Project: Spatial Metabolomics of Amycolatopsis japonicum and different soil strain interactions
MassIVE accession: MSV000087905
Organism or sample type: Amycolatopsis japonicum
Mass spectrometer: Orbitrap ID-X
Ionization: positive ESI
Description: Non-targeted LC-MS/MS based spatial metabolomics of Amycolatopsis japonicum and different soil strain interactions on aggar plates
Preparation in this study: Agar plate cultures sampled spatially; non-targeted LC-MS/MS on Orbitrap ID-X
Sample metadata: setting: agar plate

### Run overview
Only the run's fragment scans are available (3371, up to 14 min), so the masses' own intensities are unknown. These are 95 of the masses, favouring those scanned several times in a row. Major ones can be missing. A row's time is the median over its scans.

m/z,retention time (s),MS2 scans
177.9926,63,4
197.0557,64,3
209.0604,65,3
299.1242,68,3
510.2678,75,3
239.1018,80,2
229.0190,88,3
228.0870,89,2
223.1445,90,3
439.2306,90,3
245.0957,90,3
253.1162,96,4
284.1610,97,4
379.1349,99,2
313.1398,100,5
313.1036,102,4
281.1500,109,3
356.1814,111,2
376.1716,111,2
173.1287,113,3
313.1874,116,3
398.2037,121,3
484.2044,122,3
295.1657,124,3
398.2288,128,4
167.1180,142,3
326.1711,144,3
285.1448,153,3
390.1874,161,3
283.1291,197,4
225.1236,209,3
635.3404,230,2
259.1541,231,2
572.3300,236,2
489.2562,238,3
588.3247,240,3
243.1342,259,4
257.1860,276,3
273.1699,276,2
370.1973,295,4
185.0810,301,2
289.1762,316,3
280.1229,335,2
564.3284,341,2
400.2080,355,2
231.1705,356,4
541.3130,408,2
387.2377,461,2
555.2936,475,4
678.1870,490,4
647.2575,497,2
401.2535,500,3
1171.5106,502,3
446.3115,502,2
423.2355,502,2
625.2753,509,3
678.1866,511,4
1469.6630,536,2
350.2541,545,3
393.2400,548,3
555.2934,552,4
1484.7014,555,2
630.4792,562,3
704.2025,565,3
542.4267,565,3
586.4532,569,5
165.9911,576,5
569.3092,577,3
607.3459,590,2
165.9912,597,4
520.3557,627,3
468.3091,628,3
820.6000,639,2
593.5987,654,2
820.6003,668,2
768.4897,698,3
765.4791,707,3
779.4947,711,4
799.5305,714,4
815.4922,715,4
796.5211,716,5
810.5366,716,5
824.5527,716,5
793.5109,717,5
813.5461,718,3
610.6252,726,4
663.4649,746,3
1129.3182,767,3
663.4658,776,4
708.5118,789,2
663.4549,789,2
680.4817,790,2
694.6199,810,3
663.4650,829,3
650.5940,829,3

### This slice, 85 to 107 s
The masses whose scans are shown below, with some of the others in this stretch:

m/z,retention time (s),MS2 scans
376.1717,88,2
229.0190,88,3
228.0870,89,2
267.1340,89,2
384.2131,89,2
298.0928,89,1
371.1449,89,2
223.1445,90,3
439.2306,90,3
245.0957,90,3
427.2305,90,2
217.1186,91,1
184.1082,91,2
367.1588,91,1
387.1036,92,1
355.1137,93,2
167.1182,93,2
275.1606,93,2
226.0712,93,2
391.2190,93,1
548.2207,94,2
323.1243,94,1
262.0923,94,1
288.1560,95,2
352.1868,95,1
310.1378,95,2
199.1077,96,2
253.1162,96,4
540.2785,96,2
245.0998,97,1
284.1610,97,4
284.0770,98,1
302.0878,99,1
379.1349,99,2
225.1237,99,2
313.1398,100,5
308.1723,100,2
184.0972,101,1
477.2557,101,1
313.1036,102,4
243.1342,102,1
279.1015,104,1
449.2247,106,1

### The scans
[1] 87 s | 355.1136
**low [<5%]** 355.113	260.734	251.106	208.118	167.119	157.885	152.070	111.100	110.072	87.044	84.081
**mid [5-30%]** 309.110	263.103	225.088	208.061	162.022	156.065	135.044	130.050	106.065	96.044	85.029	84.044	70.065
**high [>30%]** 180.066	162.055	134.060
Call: Tentative composition C15H19N2O8+. Confidence 0.63.
Peak formulas, by exact mass:
355.113: C15H19N2O8+ precursor
263.103: C13H15N2O4+ (C2H4O4 lost)
225.088: C10H13N2O4+ (C5H6O4 lost)
208.061: C10H10NO4+ (C5H9NO4 lost)
180.066: C9H10NO3+ (C6H9NO5 lost)
162.055: C9H8NO2+ (C6H11NO6 lost)
156.065: C7H10NO3+ (C8H9NO5 lost)
135.044: C8H7O2+
134.060: C8H8NO+
130.050: C5H8NO3+
106.065: C7H8N+
96.044: C5H6NO+
87.044: C4H7O2+
85.029: C4H5O2+
84.044: C4H6NO+
70.065: C4H8N+

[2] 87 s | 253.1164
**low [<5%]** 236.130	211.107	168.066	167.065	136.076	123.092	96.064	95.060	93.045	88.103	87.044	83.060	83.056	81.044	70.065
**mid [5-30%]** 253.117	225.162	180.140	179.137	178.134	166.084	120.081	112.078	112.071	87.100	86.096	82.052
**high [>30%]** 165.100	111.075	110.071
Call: Likely formula C10H18N2O4 ([M+Na]+, ion C10H18N2NaO4+). A better scan would help confirm this. Confidence 0.78.
Chance of each structure for C10H18N2O4 [M+Na]+:
N,N'-Diacetyl-lysine, CC(=O)NCCCCC(NC(C)=O)C(=O)O, p=38%
something else, p=62%
Peak formulas, by exact mass:
253.117: C10H18N2NaO4+ precursor
168.066: C8H10NO3+
166.084: C7H13NNaO2+ (C3H5NO2 lost)
165.100: C7H14N2NaO+ (C3H4O3 lost)
120.081: C8H10N+
86.096: C5H12N+ (C5H6NNaO4 lost)

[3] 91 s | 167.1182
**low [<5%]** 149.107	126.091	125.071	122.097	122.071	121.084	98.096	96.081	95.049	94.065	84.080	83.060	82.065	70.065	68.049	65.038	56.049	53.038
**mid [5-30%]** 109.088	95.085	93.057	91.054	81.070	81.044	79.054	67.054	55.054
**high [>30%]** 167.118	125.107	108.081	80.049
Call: Likely formula C9H14N2O ([M+H]+, ion C9H15N2O+). Confidence 0.96.
Peak formulas, by exact mass:
167.118: C9H15N2O+ precursor
149.107: C9H13N2+ (H2O lost)
125.107: C7H13N2+ (C2H2O lost)
108.081: C7H10N+ (C2H5NO lost)
96.081: C6H10N+ (C3H5NO lost)
95.085: C7H11+ (C2H4N2O lost)
93.057: C6H7N+•
91.054: C7H7+ (C2H8N2O lost)
82.065: C5H8N+ (C4H7NO lost)
81.070: C6H9+ (C3H6N2O lost)
81.044: C4H5N2+ (C5H10O lost)
80.049: C5H6N+ (C4H9NO lost)
79.054: C6H7+ (C3H8N2O lost)
70.065: C4H8N+ (C5H7NO lost)
68.049: C4H6N+ (C5H9NO lost)
67.054: C5H7+ (C4H8N2O lost)
65.038: C5H5+ (C4H10N2O lost)
55.054: C4H7+ (C5H8N2O lost)

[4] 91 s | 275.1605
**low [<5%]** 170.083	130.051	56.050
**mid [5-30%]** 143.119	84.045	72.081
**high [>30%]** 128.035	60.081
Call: Tentative composition C12H23N2O5+. Confidence 0.81.
Peak formulas, by exact mass:
128.035: C5H6NO3+ (C7H17NO2 lost)
84.045: C4H6NO+ (C8H17NO4 lost)
72.081: C4H10N+
60.081: C3H10N+

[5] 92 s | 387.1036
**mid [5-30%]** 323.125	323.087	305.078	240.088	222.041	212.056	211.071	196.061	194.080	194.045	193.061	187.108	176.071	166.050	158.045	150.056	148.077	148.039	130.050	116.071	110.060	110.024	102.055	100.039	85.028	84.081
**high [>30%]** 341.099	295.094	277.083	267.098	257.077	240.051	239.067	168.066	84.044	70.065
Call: Composition C15H19N2O10+; not identified further. Confidence 0.91.
Peak formulas, by exact mass:
323.087: C14H15N2O7+ (CH2O2 + H2O lost)
267.098: C12H15N2O5+ (C3H4O5 lost)
257.077: C10H13N2O6+ (C5H6O4 lost)
240.051: C10H10NO6+ (C5H9NO4 lost)
239.067: C10H11N2O5+ (C5H8O5 lost)
212.056: C9H10NO5+ (C6H9NO5 lost)
211.071: C9H11N2O4+ (C6H8O6 lost)
194.080: C10H12NO3+ (C5H7NO7 lost)
194.045: C9H8NO4+ (C6H11NO6 lost)
193.061: C9H9N2O3+ (C6H10O7 lost)
187.108: C8H15N2O3+ (C7H4O7 lost)
176.071: C10H10NO2+
168.066: C8H10NO3+
166.050: C8H8NO3+
158.045: C6H8NO4+
150.056: C8H8NO2+
148.077: C9H10NO+
148.039: C8H6NO2+
130.050: C5H8NO3+
116.071: C5H10NO2+
110.060: C6H8NO+
110.024: C5H4NO2+
102.055: C4H8NO2+
100.039: C4H6NO2+
85.028: C4H5O2+
84.081: C5H10N+
84.044: C4H6NO+
70.065: C4H8N+

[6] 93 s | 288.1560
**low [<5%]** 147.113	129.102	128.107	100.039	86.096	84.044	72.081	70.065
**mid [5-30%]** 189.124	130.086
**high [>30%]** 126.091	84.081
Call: Likely formula C12H21N3O5 ([M+H]+, ion C12H22N3O5+). Confidence 1.00.
Chance of each structure for C12H21N3O5 [M+H]+:
CC(=O)NCCCCC(NC(=O)CNC(C)=O)C(=O)O (in silico), p=18%
something else, p=82%
Peak formulas, by exact mass:
189.124: C8H17N2O3+ (C4H5NO2 lost)
130.086: C6H12NO2+ (C6H10N2O3 lost)
126.091: C7H12NO+ (C5H10N2O4 lost)
84.081: C5H10N+

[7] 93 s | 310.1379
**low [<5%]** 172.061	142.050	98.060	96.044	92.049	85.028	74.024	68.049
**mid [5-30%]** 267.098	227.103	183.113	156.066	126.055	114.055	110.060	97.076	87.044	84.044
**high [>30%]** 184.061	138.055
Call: Appears at about the same time as scan 6, and the two masses fit one molecule, C12H21N3O5, as [M+H]+ there and [M+Na]+ here. The ion is then C12H21N3NaO5+.
Chance of each structure for C12H21N3O5 [M+Na]+:
CC(=O)NCCCCC(NC(=O)CNC(C)=O)C(=O)O (in silico), p=15%
something else, p=85%
Peak formulas, by exact mass:
227.103: C10H15N2O4+ (C2H6NNaO lost)
184.061: C8H10NO4+ (C4H11N2NaO lost)
183.113: C9H15N2O2+ (C3H6NNaO3 lost)
172.061: C7H10NO4+ (C5H11N2NaO lost)
156.066: C7H10NO3+ (C5H11N2NaO2 lost)
138.055: C7H8NO2+ (C5H13N2NaO3 lost)
126.055: C6H8NO2+ (C6H13N2NaO3 lost)
114.055: C5H8NO2+ (C7H13N2NaO3 lost)
110.060: C6H8NO+
97.076: C5H9N2+
87.044: C4H7O2+
85.028: C4H5O2+
84.044: C4H6NO+
74.024: C2H4NO2+

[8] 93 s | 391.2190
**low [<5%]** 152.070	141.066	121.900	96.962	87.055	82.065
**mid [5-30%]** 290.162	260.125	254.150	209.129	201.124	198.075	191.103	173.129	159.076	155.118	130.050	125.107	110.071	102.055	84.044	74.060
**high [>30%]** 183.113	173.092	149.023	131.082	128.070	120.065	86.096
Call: Likely formula C16H30N4O7 ([M+H]+, ion C16H31N4O7+). Confidence 0.99.
Peak formulas, by exact mass:
260.125: C10H18N3O5+ (C6H13NO2 lost)
254.150: C12H20N3O3+ (C4H11NO4 lost)
209.129: C11H17N2O2+ (C5H14N2O5 lost)
201.124: C9H17N2O3+ (C7H14N2O4 lost)
198.075: C9H12NO4+ (C7H19N3O3 lost)
191.103: C7H15N2O4+
183.113: C9H15N2O2+
173.129: C8H17N2O2+
173.092: C7H13N2O3+
159.076: C6H11N2O3+
155.118: C8H15N2O+
152.070: C8H10NO2+
149.023: C8H5O3+
131.082: C5H11N2O2+
130.050: C5H8NO3+
128.070: C6H10NO2+
125.107: C7H13N2+
120.065: C4H10NO3+
110.071: C5H8N3+
102.055: C4H8NO2+
86.096: C5H12N+
84.044: C4H6NO+
74.060: C3H8NO+

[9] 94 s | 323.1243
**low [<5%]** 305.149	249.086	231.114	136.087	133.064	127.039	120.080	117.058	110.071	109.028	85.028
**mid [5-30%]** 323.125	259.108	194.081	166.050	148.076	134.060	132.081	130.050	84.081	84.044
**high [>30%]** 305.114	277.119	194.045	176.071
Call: Composition C15H19N2O6+; not identified further. Confidence 0.98.
Peak formulas, by exact mass:
323.125: C15H19N2O6+ precursor
277.119: C14H17N2O4+ (CH2O2 lost)
259.108: C14H15N2O3+ (CH2O2 + H2O lost)
249.086: C12H13N2O4+ (C3H6O2 lost)
231.114: C13H15N2O2+ (C2H4O4 lost)
194.081: C10H12NO3+ (C5H7NO3 lost)
194.045: C9H8NO4+ (C6H11NO2 lost)
176.071: C10H10NO2+ (C5H9NO4 lost)
166.050: C8H8NO3+ (C7H11NO3 lost)
148.076: C9H10NO+ (C6H9NO5 lost)
134.060: C8H8NO+ (C7H11NO5 lost)
132.081: C9H10N+ (C6H9NO6 lost)
130.050: C5H8NO3+ (C10H11NO3 lost)
127.039: C6H7O3+ (C9H12N2O3 lost)
120.080: C8H10N+
84.081: C5H10N+
84.044: C4H6NO+

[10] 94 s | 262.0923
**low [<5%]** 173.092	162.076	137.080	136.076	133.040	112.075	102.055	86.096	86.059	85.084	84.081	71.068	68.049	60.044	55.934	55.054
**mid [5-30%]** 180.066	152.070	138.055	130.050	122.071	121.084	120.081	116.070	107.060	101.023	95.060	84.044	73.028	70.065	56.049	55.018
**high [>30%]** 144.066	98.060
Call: Composition C10H16NO7+; not identified further. Confidence 1.00. Class: Carboxylic acids and derivatives.
Peak formulas, by exact mass:
180.066: C9H10NO3+
152.070: C8H10NO2+ (C2H6O5 lost)
144.066: C6H10NO3+ (C4H6O4 lost)
138.055: C7H8NO2+ (C3H8O5 lost)
130.050: C5H8NO3+ (C5H8O4 lost)
120.081: C8H10N+ (C2H6O7 lost)
116.070: C5H10NO2+ (C5H6O5 lost)
101.023: C4H5O3+ (C6H11NO4 lost)
98.060: C5H8NO+ (C5H8O6 lost)
84.081: C5H10N+ (C5H6O7 lost)
84.044: C4H6NO+ (C6H10O6 lost)
73.028: C3H5O2+ (C7H11NO5 lost)
70.065: C4H8N+ (C6H8O7 lost)
56.049: C3H6N+
55.018: C3H3O+

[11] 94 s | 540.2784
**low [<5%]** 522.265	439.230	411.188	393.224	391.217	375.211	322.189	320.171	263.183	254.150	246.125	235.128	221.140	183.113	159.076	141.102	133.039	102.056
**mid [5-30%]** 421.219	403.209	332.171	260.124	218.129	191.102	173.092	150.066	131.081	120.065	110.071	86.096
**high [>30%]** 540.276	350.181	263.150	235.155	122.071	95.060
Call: Small ions: 173.092 C7H13N2O3+, 131.081 C5H11N2O2+, 122.071 C6H8N3+, 120.065 C4H10NO3+, 110.071 C5H8N3+, 95.060 C5H7N2+, 86.096 C5H12N+. Ranked ion formulas (unconfirmed): C23H38N7O8+ 0.21.

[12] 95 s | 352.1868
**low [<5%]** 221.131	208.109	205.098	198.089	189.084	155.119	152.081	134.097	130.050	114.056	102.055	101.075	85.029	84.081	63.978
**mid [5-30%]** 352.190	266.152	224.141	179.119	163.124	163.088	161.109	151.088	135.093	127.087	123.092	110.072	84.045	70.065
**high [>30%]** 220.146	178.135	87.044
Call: Tentatively Phe-Ser-Val, CC(C)C(NC(=O)C(CO)NC(=O)C(N)Cc1ccccc1)C(=O)O or a related isomer (C17H25N3O5, [M+H]+). A better scan would help confirm this. Confidence 0.60.
Peak formulas, by exact mass:
352.190: C17H26N3O5+ precursor
266.152: C15H22O4+•
224.141: C13H20O3+•
220.146: C14H20O2+•
178.135: C12H18O+•
127.087: C6H11N2O+
123.092: C7H11N2+
114.056: C5H8NO2+
110.072: C5H8N3+
87.044: C4H7O2+
84.081: C5H10N+
84.045: C4H6NO+
70.065: C4H8N+

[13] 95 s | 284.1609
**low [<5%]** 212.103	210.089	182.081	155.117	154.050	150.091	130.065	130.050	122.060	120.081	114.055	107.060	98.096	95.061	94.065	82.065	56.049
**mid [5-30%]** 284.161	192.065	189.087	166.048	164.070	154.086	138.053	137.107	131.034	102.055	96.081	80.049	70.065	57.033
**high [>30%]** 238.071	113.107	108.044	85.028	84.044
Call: Small ions: 154.086 C8H12NO2+, 137.107 C8H13N2+, 131.034 C5H7O4+, 113.107 C6H13N2+, 108.044 C6H6NO+, 102.055 C4H8NO2+, 96.081 C6H10N+, 85.028 C4H5O2+, 84.044 C4H6NO+, 80.049 C5H6N+, 70.065 C4H8N+, 57.033 C3H5O+. Often a marker: 84.044 (glutamate or glutamine fragment); isomers are possible. Ranked ion formulas (unconfirmed): C13H22N3O4+ 0.48.

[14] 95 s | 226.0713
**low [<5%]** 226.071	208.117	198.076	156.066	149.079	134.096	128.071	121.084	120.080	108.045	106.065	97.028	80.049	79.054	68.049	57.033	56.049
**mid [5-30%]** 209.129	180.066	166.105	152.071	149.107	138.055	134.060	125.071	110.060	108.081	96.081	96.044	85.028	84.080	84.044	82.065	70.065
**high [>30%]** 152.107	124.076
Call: Tentative composition C10H12NO5+. Confidence 0.80.
Peak formulas, by exact mass:
226.071: C10H12NO5+ precursor
180.066: C9H10NO3+ (CH2O2 lost)
152.071: C8H10NO2+ (C2H2O3 lost)
138.055: C7H8NO2+ (C3H4O3 lost)
134.060: C8H8NO+ (C2H4O4 lost)
124.076: C7H10NO+ (C3H2O4 lost)
110.060: C6H8NO+ (C4H4O4 lost)
108.081: C7H10N+ (C3H2O5 lost)
106.065: C7H8N+ (C3H4O5 lost)
96.081: C6H10N+ (C4H2O5 lost)
96.044: C5H6NO+ (C5H6O4 lost)
85.028: C4H5O2+ (C6H7NO3 lost)
84.044: C4H6NO+ (C6H6O4 lost)
82.065: C5H8N+ (C5H4O5 lost)
70.065: C4H8N+ (C6H4O5 lost)

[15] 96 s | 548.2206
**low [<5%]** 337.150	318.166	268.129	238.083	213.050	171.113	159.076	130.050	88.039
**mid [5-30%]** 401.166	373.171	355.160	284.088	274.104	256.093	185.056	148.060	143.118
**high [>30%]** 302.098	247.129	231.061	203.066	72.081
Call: Likely formula C21H33N5O12 ([M+H]+, ion C21H34N5O12+). Confidence 1.00.
Chance of each structure for C21H33N5O12 [M+H]+:
CC(NC(=O)C(CC(=O)O)NC(=O)C(N)CC(=O)O)C(=O)NC(C(=O)NC(CCC(=O)O)C(=O)O)C(C)C (in silico), p=16%
something else, p=84%
Peak formulas, by exact mass:
302.098: C11H16N3O7+
284.088: C11H14N3O6+
274.104: C10H16N3O6+
256.093: C10H14N3O5+
247.129: C10H19N2O5+
231.061: C8H11N2O6+
203.066: C7H11N2O5+
185.056: C7H9N2O4+
171.113: C8H15N2O2+
148.060: C5H10NO4+
143.118: C7H15N2O+
88.039: C3H6NO2+
72.081: C4H10N+

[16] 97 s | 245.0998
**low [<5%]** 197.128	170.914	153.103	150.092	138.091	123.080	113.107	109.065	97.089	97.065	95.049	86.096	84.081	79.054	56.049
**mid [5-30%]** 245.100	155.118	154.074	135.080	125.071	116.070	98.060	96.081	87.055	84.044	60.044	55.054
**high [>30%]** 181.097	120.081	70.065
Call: Small ions: 135.080 C9H11O+, 125.071 C6H9N2O+, 120.081 C8H10N+, 116.070 C5H10NO2+, 98.060 C5H8NO+, 96.081 C6H10N+, 87.055 C3H7N2O+, 84.044 C4H6NO+, 70.065 C4H8N+, 60.044 C2H6NO+, 55.054 C4H7+. Often a marker: 120.081 (phenylalanine immonium), 70.065 (proline immonium); isomers are possible.

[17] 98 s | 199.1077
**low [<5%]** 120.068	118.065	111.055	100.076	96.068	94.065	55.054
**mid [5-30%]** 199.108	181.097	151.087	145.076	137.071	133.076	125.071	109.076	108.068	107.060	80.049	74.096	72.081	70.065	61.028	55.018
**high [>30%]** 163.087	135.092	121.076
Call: Likely formula C9H14N2O3 ([M+H]+, ion C9H15N2O3+). Confidence 0.99.
Chance of each structure for C9H14N2O3 [M+H]+:
4-(6-methylpyrazin-2-yl)butane-1,2,3-triol, Cc1cncc(CC(O)C(O)CO)n1, p=16%
2-Methyl-3-(2',3',4'-trihydroxybutyl)pyrazine, Cc1nccnc1CC(O)C(O)CO, p=13%
something else, p=71%
Peak formulas, by exact mass:
199.108: C9H15N2O3+ precursor
181.097: C9H13N2O2+ (H2O lost)
163.087: C9H11N2O+ (2 H2O lost)
151.087: C8H11N2O+ (CH4O2 lost)
145.076: C9H9N2+ (3 H2O lost)
137.071: C7H9N2O+ (C2H6O2 lost)
135.092: C8H11N2+ (CH2O2 + H2O lost)
133.076: C8H9N2+
125.071: C6H9N2O+ (C3H6O2 lost)
121.076: C7H9N2+ (C2H6O3 lost)
109.076: C6H9N2+ (C3H6O3 lost)
107.060: C6H7N2+ (C3H8O3 lost)
80.049: C5H6N+ (C4H9NO3 lost)
74.096: C4H12N+ (C5H3NO3 lost)
72.081: C4H10N+ (C5H5NO3 lost)
70.065: C4H8N+ (C5H7NO3 lost)
61.028: C2H5O2+ (C7H10N2O lost)
55.018: C3H3O+ (C6H12N2O2 lost)

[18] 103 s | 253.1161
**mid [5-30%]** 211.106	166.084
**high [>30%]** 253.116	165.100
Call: [M+Na]+ of C10H18N2O4, probably N,N'-Diacetyl-lysine, CC(=O)NCCCCC(NC(C)=O)C(=O)O. Confidence 0.80. Class: Carboxylic acids and derivatives.
Chance of each structure for C10H18N2O4 [M+Na]+:
N,N'-Diacetyl-lysine, CC(=O)NCCCCC(NC(C)=O)C(=O)O, p=80%
something else, p=20%
Peak formulas, by exact mass:
253.116: C10H18N2NaO4+ precursor
211.106: C8H16N2NaO3+ (C2H2O lost)
166.084: C7H13NNaO2+ (C3H5NO2 lost)
165.100: C7H14N2NaO+ (C3H4O3 lost)

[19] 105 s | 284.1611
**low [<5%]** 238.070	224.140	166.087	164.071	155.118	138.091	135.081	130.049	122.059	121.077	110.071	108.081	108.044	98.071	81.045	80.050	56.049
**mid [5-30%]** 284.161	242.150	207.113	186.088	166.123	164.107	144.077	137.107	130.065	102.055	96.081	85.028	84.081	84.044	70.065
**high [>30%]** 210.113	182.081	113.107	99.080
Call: Tentative composition C13H22N3O4+. This ion alone may not settle the call. Confidence 0.79.
Peak formulas, by exact mass:
284.161: C13H22N3O4+ precursor
242.150: C11H20N3O3+ (C2H2O lost)
224.140: C11H18N3O2+ (C2H4O2 lost)
210.113: C11H16NO3+ (C2H6N2O lost)
207.113: C11H15N2O2+ (C2H7NO2 lost)
186.088: C7H12N3O3+ (C6H10O lost)
182.081: C9H12NO3+ (C4H10N2O lost)
166.123: C10H16NO+ (C3H6N2O3 lost)
164.107: C10H14NO+ (C3H8N2O3 lost)
164.071: C9H10NO2+ (C4H12N2O2 lost)
155.118: C8H15N2O+ (C5H7NO3 lost)
144.077: C5H10N3O2+ (C8H12O2 lost)
137.107: C8H13N2+ (C5H9NO4 lost)
130.065: C9H8N+
113.107: C6H13N2+ (C7H9NO4 lost)
110.071: C5H8N3+ (C8H14O4 lost)
108.081: C7H10N+ (C6H12N2O4 lost)
108.044: C6H6NO+ (C7H16N2O3 lost)
102.055: C4H8NO2+ (C9H14N2O2 lost)
99.080: C6H11O+ (C7H11N3O3 lost)
96.081: C6H10N+ (C7H12N2O4 lost)
85.028: C4H5O2+ (C9H17N3O2 lost)
84.081: C5H10N+
84.044: C4H6NO+
70.065: C4H8N+

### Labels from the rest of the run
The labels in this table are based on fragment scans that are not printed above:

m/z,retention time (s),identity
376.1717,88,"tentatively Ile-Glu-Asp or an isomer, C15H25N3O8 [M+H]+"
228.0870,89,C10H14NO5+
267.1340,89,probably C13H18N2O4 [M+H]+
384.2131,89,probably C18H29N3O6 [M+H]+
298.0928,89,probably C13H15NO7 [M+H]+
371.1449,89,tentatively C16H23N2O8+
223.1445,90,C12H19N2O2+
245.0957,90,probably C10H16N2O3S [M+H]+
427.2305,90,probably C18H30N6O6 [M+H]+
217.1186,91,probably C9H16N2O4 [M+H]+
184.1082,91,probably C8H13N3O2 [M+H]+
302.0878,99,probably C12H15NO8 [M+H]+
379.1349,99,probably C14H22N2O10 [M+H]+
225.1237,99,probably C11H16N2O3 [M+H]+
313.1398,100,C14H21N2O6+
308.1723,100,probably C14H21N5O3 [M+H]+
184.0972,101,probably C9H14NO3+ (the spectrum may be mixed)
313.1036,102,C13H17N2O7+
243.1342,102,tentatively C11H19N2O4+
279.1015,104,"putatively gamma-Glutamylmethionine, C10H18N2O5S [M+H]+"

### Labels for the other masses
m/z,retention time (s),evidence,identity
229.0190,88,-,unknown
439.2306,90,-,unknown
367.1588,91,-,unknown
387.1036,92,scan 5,C15H19N2O10+
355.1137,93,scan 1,tentatively C15H19N2O8+
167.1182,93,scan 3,probably C9H14N2O [M+H]+
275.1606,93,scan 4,tentatively C12H23N2O5+
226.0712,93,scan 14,tentatively C10H12NO5+
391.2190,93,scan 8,probably C16H30N4O7 [M+H]+
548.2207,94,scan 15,probably C21H33N5O12 [M+H]+
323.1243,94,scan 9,C15H19N2O6+
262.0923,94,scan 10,C10H16NO7+
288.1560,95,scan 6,probably C12H21N3O5 [M+H]+
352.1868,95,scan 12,"tentatively Phe-Ser-Val or an isomer, C17H25N3O5 [M+H]+"
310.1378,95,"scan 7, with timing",probably [M+Na]+ of the molecule that gives 288.1560 (C12H21N3O5)
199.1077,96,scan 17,probably C9H14N2O3 [M+H]+
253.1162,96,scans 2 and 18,"likely N,N'-Diacetyl-lysine, C10H18N2O4 [M+Na]+"
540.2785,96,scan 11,unknown
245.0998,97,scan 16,unknown
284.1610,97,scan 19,tentatively C13H22N3O4+
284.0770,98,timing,probably [M+H-H2O]+ of the molecule that gives 302.0878 (C12H15NO8)
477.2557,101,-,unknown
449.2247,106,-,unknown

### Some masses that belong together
- At 95 s, 2 masses probably come from one molecule, C12H21N3O5: 288.1560 [M+H]+ and 310.1378 [M+Na]+.
- At 99 s, 2 masses probably come from one molecule, C12H15NO8: 302.0878 [M+H]+ and 284.0770 [M+H-H2O]+.